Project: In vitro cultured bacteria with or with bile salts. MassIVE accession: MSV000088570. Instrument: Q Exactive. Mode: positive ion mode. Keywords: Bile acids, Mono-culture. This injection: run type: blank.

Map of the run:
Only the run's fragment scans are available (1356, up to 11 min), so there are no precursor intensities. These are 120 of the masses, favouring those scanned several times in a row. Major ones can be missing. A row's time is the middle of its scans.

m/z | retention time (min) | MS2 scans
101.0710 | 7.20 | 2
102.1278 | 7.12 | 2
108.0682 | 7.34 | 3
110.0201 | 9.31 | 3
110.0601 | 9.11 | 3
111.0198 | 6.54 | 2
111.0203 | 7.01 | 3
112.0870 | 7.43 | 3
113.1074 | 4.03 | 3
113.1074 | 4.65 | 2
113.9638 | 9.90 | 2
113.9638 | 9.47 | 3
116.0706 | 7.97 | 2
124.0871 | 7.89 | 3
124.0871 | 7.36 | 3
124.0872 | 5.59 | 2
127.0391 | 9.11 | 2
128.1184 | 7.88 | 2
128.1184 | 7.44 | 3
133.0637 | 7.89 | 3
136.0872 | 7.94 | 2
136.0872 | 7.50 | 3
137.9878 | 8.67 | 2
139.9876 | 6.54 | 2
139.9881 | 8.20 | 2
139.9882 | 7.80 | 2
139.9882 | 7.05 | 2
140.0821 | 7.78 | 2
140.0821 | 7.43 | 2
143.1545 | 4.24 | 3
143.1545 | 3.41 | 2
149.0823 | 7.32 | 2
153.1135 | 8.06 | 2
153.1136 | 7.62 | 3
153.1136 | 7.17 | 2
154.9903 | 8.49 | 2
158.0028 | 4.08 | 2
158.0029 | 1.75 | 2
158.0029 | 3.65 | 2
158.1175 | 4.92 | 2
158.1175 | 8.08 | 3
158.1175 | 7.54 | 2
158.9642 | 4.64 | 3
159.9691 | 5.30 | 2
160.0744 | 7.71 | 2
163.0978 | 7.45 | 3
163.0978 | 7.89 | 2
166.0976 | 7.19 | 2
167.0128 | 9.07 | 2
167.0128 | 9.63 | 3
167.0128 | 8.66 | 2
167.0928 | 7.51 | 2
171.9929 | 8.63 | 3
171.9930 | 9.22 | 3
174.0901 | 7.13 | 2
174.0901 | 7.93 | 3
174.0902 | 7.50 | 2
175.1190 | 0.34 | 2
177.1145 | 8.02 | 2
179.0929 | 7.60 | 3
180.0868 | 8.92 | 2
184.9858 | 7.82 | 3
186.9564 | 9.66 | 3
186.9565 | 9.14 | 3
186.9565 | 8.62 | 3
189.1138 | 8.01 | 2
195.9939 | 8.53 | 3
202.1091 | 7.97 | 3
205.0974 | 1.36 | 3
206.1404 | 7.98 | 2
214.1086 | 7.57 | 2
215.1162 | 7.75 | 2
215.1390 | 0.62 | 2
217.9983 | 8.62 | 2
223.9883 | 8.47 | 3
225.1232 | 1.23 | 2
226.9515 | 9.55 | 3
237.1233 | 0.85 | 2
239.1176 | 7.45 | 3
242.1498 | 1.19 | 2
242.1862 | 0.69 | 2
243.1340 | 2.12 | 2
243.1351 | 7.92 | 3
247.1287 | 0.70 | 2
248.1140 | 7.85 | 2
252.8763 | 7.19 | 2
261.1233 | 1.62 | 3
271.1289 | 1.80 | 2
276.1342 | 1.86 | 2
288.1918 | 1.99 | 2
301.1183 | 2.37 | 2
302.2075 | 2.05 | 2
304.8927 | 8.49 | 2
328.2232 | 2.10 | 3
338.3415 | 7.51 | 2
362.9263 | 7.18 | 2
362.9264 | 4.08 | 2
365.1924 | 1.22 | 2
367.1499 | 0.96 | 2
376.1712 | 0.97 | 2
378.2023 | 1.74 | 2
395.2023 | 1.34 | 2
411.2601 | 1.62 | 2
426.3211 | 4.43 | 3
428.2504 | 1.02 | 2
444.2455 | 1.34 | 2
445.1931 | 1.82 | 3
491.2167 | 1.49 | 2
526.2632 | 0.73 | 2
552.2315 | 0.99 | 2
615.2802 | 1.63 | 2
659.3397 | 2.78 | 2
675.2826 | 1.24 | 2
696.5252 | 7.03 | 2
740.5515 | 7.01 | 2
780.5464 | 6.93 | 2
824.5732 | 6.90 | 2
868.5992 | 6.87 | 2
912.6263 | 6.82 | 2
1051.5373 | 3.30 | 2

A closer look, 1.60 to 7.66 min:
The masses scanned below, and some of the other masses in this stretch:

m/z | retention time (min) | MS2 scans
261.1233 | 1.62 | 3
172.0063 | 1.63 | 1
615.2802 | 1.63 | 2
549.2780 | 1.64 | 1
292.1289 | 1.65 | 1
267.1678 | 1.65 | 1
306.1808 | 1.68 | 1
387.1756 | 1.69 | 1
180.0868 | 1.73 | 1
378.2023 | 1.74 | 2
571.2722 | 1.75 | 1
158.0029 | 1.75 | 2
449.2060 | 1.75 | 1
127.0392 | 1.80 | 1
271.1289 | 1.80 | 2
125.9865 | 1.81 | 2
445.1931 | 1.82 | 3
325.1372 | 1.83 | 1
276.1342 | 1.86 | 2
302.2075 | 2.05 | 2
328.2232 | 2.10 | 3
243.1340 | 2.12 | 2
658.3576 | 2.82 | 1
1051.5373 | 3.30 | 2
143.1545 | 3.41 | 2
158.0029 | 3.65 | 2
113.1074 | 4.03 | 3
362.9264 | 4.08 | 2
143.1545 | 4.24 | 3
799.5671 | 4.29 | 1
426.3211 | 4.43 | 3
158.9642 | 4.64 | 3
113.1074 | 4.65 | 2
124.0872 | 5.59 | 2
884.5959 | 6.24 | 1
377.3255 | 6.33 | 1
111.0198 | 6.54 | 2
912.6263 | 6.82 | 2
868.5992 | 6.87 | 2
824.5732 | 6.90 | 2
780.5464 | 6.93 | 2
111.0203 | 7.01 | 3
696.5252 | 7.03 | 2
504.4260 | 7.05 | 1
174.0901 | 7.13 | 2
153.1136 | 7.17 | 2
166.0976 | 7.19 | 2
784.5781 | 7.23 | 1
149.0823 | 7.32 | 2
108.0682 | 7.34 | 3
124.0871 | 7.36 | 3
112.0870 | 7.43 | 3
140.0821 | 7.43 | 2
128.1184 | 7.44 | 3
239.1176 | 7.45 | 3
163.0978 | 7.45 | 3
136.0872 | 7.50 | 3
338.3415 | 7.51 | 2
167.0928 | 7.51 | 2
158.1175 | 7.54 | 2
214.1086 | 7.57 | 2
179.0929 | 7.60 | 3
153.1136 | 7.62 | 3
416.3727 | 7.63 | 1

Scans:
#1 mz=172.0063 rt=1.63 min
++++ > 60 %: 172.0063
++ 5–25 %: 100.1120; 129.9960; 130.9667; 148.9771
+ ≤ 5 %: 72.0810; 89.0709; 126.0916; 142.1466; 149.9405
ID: Best ion formula, uncertain: C6H6NO3S+. This spectrum alone may not be enough to confirm it.

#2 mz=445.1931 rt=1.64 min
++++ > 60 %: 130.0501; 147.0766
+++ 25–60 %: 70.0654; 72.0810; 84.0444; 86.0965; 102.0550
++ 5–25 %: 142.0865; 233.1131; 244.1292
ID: Best ion formula, uncertain: C18H29N4O9+. Confidence 0.59.
Fragment ions: 244.1292 C10H18N3O4+; 233.1131 C9H17N2O5+; 147.0766 C5H11N2O3+; 142.0865 C7H12NO2+; 130.0501 C5H8NO3+; 102.0550 C4H8NO2+; 86.0965 C5H12N+; 84.0444 C4H6NO+; 72.0810 C4H10N+; 70.0654 C4H8N+

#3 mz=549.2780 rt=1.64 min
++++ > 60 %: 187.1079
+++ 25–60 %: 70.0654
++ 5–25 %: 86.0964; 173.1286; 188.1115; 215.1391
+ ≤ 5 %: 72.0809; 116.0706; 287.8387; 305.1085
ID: Low-mass fragments fit 173.1286 C8H17N2O2+, 86.0964 C5H12N+, 70.0654 C4H8N+. Commonly read as 70.0654 (proline immonium), though other structures fit.

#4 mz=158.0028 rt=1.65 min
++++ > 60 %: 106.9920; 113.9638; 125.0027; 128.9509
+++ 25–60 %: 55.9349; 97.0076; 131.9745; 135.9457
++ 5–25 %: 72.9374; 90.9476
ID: Likely inorganic or metal-containing ion. This scan alone may not settle the call. Confidence 0.78.

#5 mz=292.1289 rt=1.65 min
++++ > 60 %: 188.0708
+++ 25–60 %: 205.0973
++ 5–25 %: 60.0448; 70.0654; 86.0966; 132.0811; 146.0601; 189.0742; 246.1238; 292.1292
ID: Likely NC(CO)C(=O)NC(Cc1c[nH]c2ccccc12)C(=O)O or a close isomer (C14H17N3O4, [M+H]+). Confidence 0.73. Likely class: Carboxylic acids and derivatives.
Fragment ions: 292.1292 C14H18N3O4+ precursor; 246.1238 C13H16N3O2+ (CH2O2 lost); 205.0973 C11H13N2O2+ (C3H5NO2 lost); 188.0708 C11H10NO2+; 146.0601 C9H8NO+; 132.0811 C9H10N+; 86.0966 C5H12N+; 70.0654 C4H8N+; 60.0448 C2H6NO+

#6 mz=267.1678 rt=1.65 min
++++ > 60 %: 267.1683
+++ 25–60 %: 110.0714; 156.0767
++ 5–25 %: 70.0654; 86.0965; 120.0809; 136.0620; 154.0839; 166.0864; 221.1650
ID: Best ion formula, uncertain: C12H24N2NaO3+. Confidence 0.54. Likely class: Carboxylic acids and derivatives.
Candidates for C12H24N2O3 [M+Na]+, with the chance of each: Leucylleucine, CC(C)CC(N)C(=O)NC(CC(C)C)C(=O)O, p=21%; none of these, p=79%
Fragment ions: 267.1683 C12H24N2NaO3+ precursor; 166.0864 C9H12NO2+; 154.0839 C6H13NNaO2+; 120.0809 C8H10N+; 86.0965 C5H12N+; 70.0654 C4H8N+

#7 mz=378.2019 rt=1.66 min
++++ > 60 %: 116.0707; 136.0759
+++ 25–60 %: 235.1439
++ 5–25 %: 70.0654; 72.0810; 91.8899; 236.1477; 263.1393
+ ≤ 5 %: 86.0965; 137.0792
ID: Likely formula C19H27N3O5 ([M+H]+, ion C19H28N3O5+). Confidence 0.99. Likely class: Carboxylic acids and derivatives.
Candidates for C19H27N3O5 [M+H]+, with the chance of each: Val-Tyr-Pro, CC(C)C(N)C(=O)NC(Cc1ccc(O)cc1)C(=O)N1CCCC1C(=O)O, p=27%; Tyr-Val-Pro, CC(C)C(NC(=O)C(N)Cc1ccc(O)cc1)C(=O)N1CCCC1C(=O)O, p=20%; none of these, p=53%
Fragment ions: 263.1393 C14H19N2O3+; 235.1439 C13H19N2O2+; 136.0759 C8H10NO+; 116.0707 C5H10NO2+; 86.0965 C5H12N+; 72.0810 C4H10N+; 70.0654 C4H8N+

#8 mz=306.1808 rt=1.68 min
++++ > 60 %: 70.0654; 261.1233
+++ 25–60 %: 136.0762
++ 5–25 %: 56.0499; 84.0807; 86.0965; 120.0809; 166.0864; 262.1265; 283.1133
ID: Ranked ion formulas (unconfirmed): C16H24N3O3+, score 0.54. Assuming C16H24N3O3+: fragment formulas: 261.1233 C14H17N2O3+, 166.0864 C9H12NO2+, 136.0762 C8H10NO+, 120.0809 C8H10N+, 86.0965 C5H12N+, 84.0807 C5H10N+, 70.0654 C4H8N+, 56.0499 C3H6N+. Precursor loses C2H7N to 261.1233.

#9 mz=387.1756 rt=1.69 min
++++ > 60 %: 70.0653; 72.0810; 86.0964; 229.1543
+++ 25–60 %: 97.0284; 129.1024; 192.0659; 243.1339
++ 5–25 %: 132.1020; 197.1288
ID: Ranked ion formulas (unconfirmed): C17H27N2O8+, score 0.35. Low-mass fragments fit 132.1020 C6H14NO2+, 129.1024 C6H13N2O+, 97.0284 C5H5O2+, 86.0964 C5H12N+, 72.0810 C4H10N+, 70.0653 C4H8N+. Commonly read as 86.0964 (leucine or isoleucine immonium), 70.0653 (proline immonium), though other structures fit.

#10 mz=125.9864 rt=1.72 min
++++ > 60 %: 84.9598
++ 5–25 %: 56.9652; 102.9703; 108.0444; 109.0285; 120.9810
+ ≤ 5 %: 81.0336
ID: Likely calcium adduct ion: CaC3H4NO2+. Confidence 0.65.

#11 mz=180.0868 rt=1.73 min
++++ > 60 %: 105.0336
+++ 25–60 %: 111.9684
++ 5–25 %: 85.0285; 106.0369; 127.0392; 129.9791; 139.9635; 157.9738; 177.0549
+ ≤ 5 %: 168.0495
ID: Best ion formula, uncertain: C6H14NO5+. This scan alone may not settle the call. Some main peaks are unassigned, so the spectrum may be mixed.

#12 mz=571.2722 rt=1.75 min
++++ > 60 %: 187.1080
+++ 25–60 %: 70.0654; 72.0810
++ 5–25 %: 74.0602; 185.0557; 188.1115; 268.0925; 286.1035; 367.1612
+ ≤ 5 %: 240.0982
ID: Best ion formula, uncertain: C24H39N6O10+. Confidence 0.64.
Fragment ions: 286.1035 C11H16N3O6+; 268.0925 C11H14N3O5+; 240.0982 C10H14N3O4+; 187.1080 C8H15N2O3+; 185.0557 C7H9N2O4+; 74.0602 C3H8NO+; 72.0810 C4H10N+; 70.0654 C4H8N+

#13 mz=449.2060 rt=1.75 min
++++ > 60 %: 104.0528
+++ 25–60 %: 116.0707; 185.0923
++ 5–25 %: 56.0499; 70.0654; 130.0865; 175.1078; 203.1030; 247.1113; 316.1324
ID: [M+H]+ of C18H32N4O7S; a weak lead is CSCCC(NC(=O)C(NC(=O)C(N)C(C)O)C(C)O)C(=O)N1CCCC1C(=O)O or something close to it. Confidence 0.54. Likely class: Carboxylic acids and derivatives.
Fragment ions: 316.1324 C13H22N3O4S+; 247.1113 C10H19N2O3S+; 203.1030 C8H15N2O4+; 185.0923 C8H13N2O3+; 175.1078 C7H15N2O3+; 130.0865 C6H12NO2+; 116.0707 C5H10NO2+; 104.0528 C4H10NS+; 70.0654 C4H8N+; 56.0499 C3H6N+

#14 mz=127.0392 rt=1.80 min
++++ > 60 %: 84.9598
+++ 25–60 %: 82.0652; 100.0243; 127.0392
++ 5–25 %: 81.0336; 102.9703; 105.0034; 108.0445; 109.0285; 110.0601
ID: Best ion formula, uncertain: C6H7O3+. Another ion of the same compound would help confirm this. Some main peaks are unassigned, so the spectrum may be mixed.

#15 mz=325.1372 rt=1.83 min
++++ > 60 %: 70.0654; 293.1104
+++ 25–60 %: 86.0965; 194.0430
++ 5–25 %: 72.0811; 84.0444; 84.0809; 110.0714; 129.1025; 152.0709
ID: Precursor loses CH4O to 293.1104. Low-mass fragments fit 152.0709 C8H10NO2+, 129.1025 C6H13N2O+, 110.0714 C5H8N3+, 86.0965 C5H12N+, 84.0809 C5H10N+, 84.0444 C4H6NO+, 72.0811 C4H10N+, 70.0654 C4H8N+. Commonly read as 110.0714 (histidine immonium), 86.0965 (leucine or isoleucine immonium), 84.0809 (lysine or pipecolate immonium), though other structures fit.

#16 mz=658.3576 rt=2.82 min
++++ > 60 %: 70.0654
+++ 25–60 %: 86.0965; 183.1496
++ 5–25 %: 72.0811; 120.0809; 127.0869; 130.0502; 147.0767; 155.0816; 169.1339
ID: Likely formula C32H47N7O8 ([M+H]+, ion C32H48N7O8+). Confidence 0.78. Likely class: Polypeptides.
Fragment ions: 183.1496 C10H19N2O+; 169.1339 C9H17N2O+; 155.0816 C7H11N2O2+; 147.0767 C5H11N2O3+; 130.0502 C5H8NO3+; 127.0869 C6H11N2O+; 120.0809 C8H10N+; 86.0965 C5H12N+; 72.0811 C4H10N+; 70.0654 C4H8N+

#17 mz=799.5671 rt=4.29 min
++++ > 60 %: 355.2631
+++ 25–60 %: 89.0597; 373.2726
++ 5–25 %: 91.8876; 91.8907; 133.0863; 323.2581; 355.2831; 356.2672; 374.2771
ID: Low-mass fragments fit 133.0863 C6H13O3+, 89.0597 C4H9O2+. Commonly read as 133.0863 (polyethylene glycol unit), 89.0597 (polyethylene glycol unit), though other structures fit.

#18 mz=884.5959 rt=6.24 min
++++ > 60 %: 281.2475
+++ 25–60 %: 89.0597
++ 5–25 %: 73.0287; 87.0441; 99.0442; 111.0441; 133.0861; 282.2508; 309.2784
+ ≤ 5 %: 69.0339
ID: Low-mass fragments fit 133.0861 C6H13O3+, 111.0441 C6H7O2+, 99.0442 C5H7O2+, 89.0597 C4H9O2+, 87.0441 C4H7O2+, 73.0287 C3H5O2+. Commonly read as 133.0861 (polyethylene glycol unit), 89.0597 (polyethylene glycol unit), though other structures fit.

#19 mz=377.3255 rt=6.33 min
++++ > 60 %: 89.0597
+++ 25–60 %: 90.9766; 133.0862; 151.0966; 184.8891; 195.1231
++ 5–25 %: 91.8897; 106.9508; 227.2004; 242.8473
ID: Best ion formula, uncertain: C21H45O5+. Another ion of the same compound would help confirm this. Confidence 0.74.
Fragment ions: 195.1231 C8H19O5+; 151.0966 C6H15O4+

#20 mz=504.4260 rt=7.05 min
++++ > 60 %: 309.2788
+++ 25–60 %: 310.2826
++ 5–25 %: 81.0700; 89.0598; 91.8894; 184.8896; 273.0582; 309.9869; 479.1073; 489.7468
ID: Low-mass fragments fit 89.0598 C4H9O2+, 81.0700 C6H9+.

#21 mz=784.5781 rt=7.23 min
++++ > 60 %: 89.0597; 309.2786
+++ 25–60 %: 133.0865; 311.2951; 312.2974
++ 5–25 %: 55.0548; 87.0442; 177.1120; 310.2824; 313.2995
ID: Likely formula C40H78O13 ([M+NH4]+, ion C40H82NO13+). This scan alone may not settle the call. Confidence 0.90.
Candidates for C40H78O13 [M+NH4]+, with the chance of each: CCCCCCCCC=CCCCCCCCC(=O)OCCOCCOCCOCCOCCOCCOCCOCCOCCOCCOCCO (in silico), p=16%; none of these, p=84%
Fragment ions: 311.2951 C20H39O2+; 309.2786 C20H37O2+; 177.1120 C8H17O4+; 133.0865 C6H13O3+; 89.0597 C4H9O2+; 87.0442 C4H7O2+; 55.0548 C4H7+

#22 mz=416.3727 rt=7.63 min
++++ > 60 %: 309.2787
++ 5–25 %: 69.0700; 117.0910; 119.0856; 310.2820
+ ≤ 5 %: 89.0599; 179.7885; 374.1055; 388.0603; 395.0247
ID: Ranked ion formulas (unconfirmed): C24H50NO4+, score 0.09. Low-mass fragments fit 119.0856 C9H11+, 117.0910 C6H13O2+, 69.0700 C5H9+.

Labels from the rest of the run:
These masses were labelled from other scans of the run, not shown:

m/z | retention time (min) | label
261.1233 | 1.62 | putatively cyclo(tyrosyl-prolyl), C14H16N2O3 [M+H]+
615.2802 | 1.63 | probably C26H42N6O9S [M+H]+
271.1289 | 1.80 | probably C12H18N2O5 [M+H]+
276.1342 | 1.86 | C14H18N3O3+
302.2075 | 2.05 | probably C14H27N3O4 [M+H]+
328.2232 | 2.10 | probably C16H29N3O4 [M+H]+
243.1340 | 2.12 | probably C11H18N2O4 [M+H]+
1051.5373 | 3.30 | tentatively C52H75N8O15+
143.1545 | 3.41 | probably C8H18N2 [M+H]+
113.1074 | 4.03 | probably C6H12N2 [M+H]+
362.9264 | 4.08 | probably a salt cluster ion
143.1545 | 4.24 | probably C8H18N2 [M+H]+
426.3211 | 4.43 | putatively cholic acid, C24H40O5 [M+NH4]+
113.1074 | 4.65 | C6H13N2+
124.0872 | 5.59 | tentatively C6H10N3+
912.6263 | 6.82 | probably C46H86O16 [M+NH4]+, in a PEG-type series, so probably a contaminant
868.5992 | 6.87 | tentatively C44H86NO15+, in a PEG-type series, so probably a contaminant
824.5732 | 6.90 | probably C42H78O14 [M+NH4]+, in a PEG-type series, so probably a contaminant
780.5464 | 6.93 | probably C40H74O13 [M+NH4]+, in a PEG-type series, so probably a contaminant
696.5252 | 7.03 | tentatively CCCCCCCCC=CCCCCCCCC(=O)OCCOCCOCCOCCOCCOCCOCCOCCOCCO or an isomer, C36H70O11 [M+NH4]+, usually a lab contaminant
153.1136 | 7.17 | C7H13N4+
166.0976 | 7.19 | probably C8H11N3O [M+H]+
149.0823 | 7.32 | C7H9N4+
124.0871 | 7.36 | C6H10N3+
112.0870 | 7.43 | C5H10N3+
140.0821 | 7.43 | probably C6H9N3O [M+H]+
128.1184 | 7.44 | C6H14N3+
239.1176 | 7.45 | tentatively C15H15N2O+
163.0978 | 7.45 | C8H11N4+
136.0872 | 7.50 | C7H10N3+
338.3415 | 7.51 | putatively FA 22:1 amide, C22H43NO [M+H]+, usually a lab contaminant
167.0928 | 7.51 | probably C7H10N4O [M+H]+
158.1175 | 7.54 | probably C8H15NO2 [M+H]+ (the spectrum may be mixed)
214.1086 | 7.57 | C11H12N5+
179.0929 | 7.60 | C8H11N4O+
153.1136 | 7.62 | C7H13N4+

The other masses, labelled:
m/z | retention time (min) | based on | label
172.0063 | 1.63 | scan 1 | tentatively C6H6NO3S+
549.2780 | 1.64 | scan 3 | no label
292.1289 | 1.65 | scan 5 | likely NC(CO)C(=O)NC(Cc1c[nH]c2ccccc12)C(=O)O or an isomer, C14H17N3O4 [M+H]+
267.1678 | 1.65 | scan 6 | tentatively C12H24N2NaO3+
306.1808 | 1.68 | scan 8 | no label
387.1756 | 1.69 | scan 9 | no label
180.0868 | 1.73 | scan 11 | tentatively C6H14NO5+ (the spectrum may be mixed)
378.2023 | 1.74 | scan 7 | probably C19H27N3O5 [M+H]+
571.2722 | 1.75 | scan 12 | tentatively C24H39N6O10+
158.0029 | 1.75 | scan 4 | probably an inorganic or metal-containing ion
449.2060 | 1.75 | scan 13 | tentatively CSCCC(NC(=O)C(NC(=O)C(N)C(C)O)C(C)O)C(=O)N1CCCC1C(=O)O or an isomer, C18H32N4O7S [M+H]+
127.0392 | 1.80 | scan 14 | tentatively C6H7O3+ (the spectrum may be mixed)
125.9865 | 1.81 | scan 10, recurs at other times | probably a calcium adduct ion (perhaps background, or a peak's tail)
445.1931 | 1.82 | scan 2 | tentatively C18H29N4O9+
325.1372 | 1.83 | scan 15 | no label
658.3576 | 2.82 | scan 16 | probably C32H47N7O8 [M+H]+
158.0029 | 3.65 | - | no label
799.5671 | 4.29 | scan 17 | no label
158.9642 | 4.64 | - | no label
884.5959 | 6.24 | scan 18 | no label
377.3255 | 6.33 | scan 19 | tentatively C21H45O5+
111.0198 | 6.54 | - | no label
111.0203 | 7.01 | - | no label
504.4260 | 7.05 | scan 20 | no label
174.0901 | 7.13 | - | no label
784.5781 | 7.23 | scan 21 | probably C40H78O13 [M+NH4]+, in a PEG-type series, so probably a contaminant
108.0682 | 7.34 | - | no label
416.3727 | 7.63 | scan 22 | no label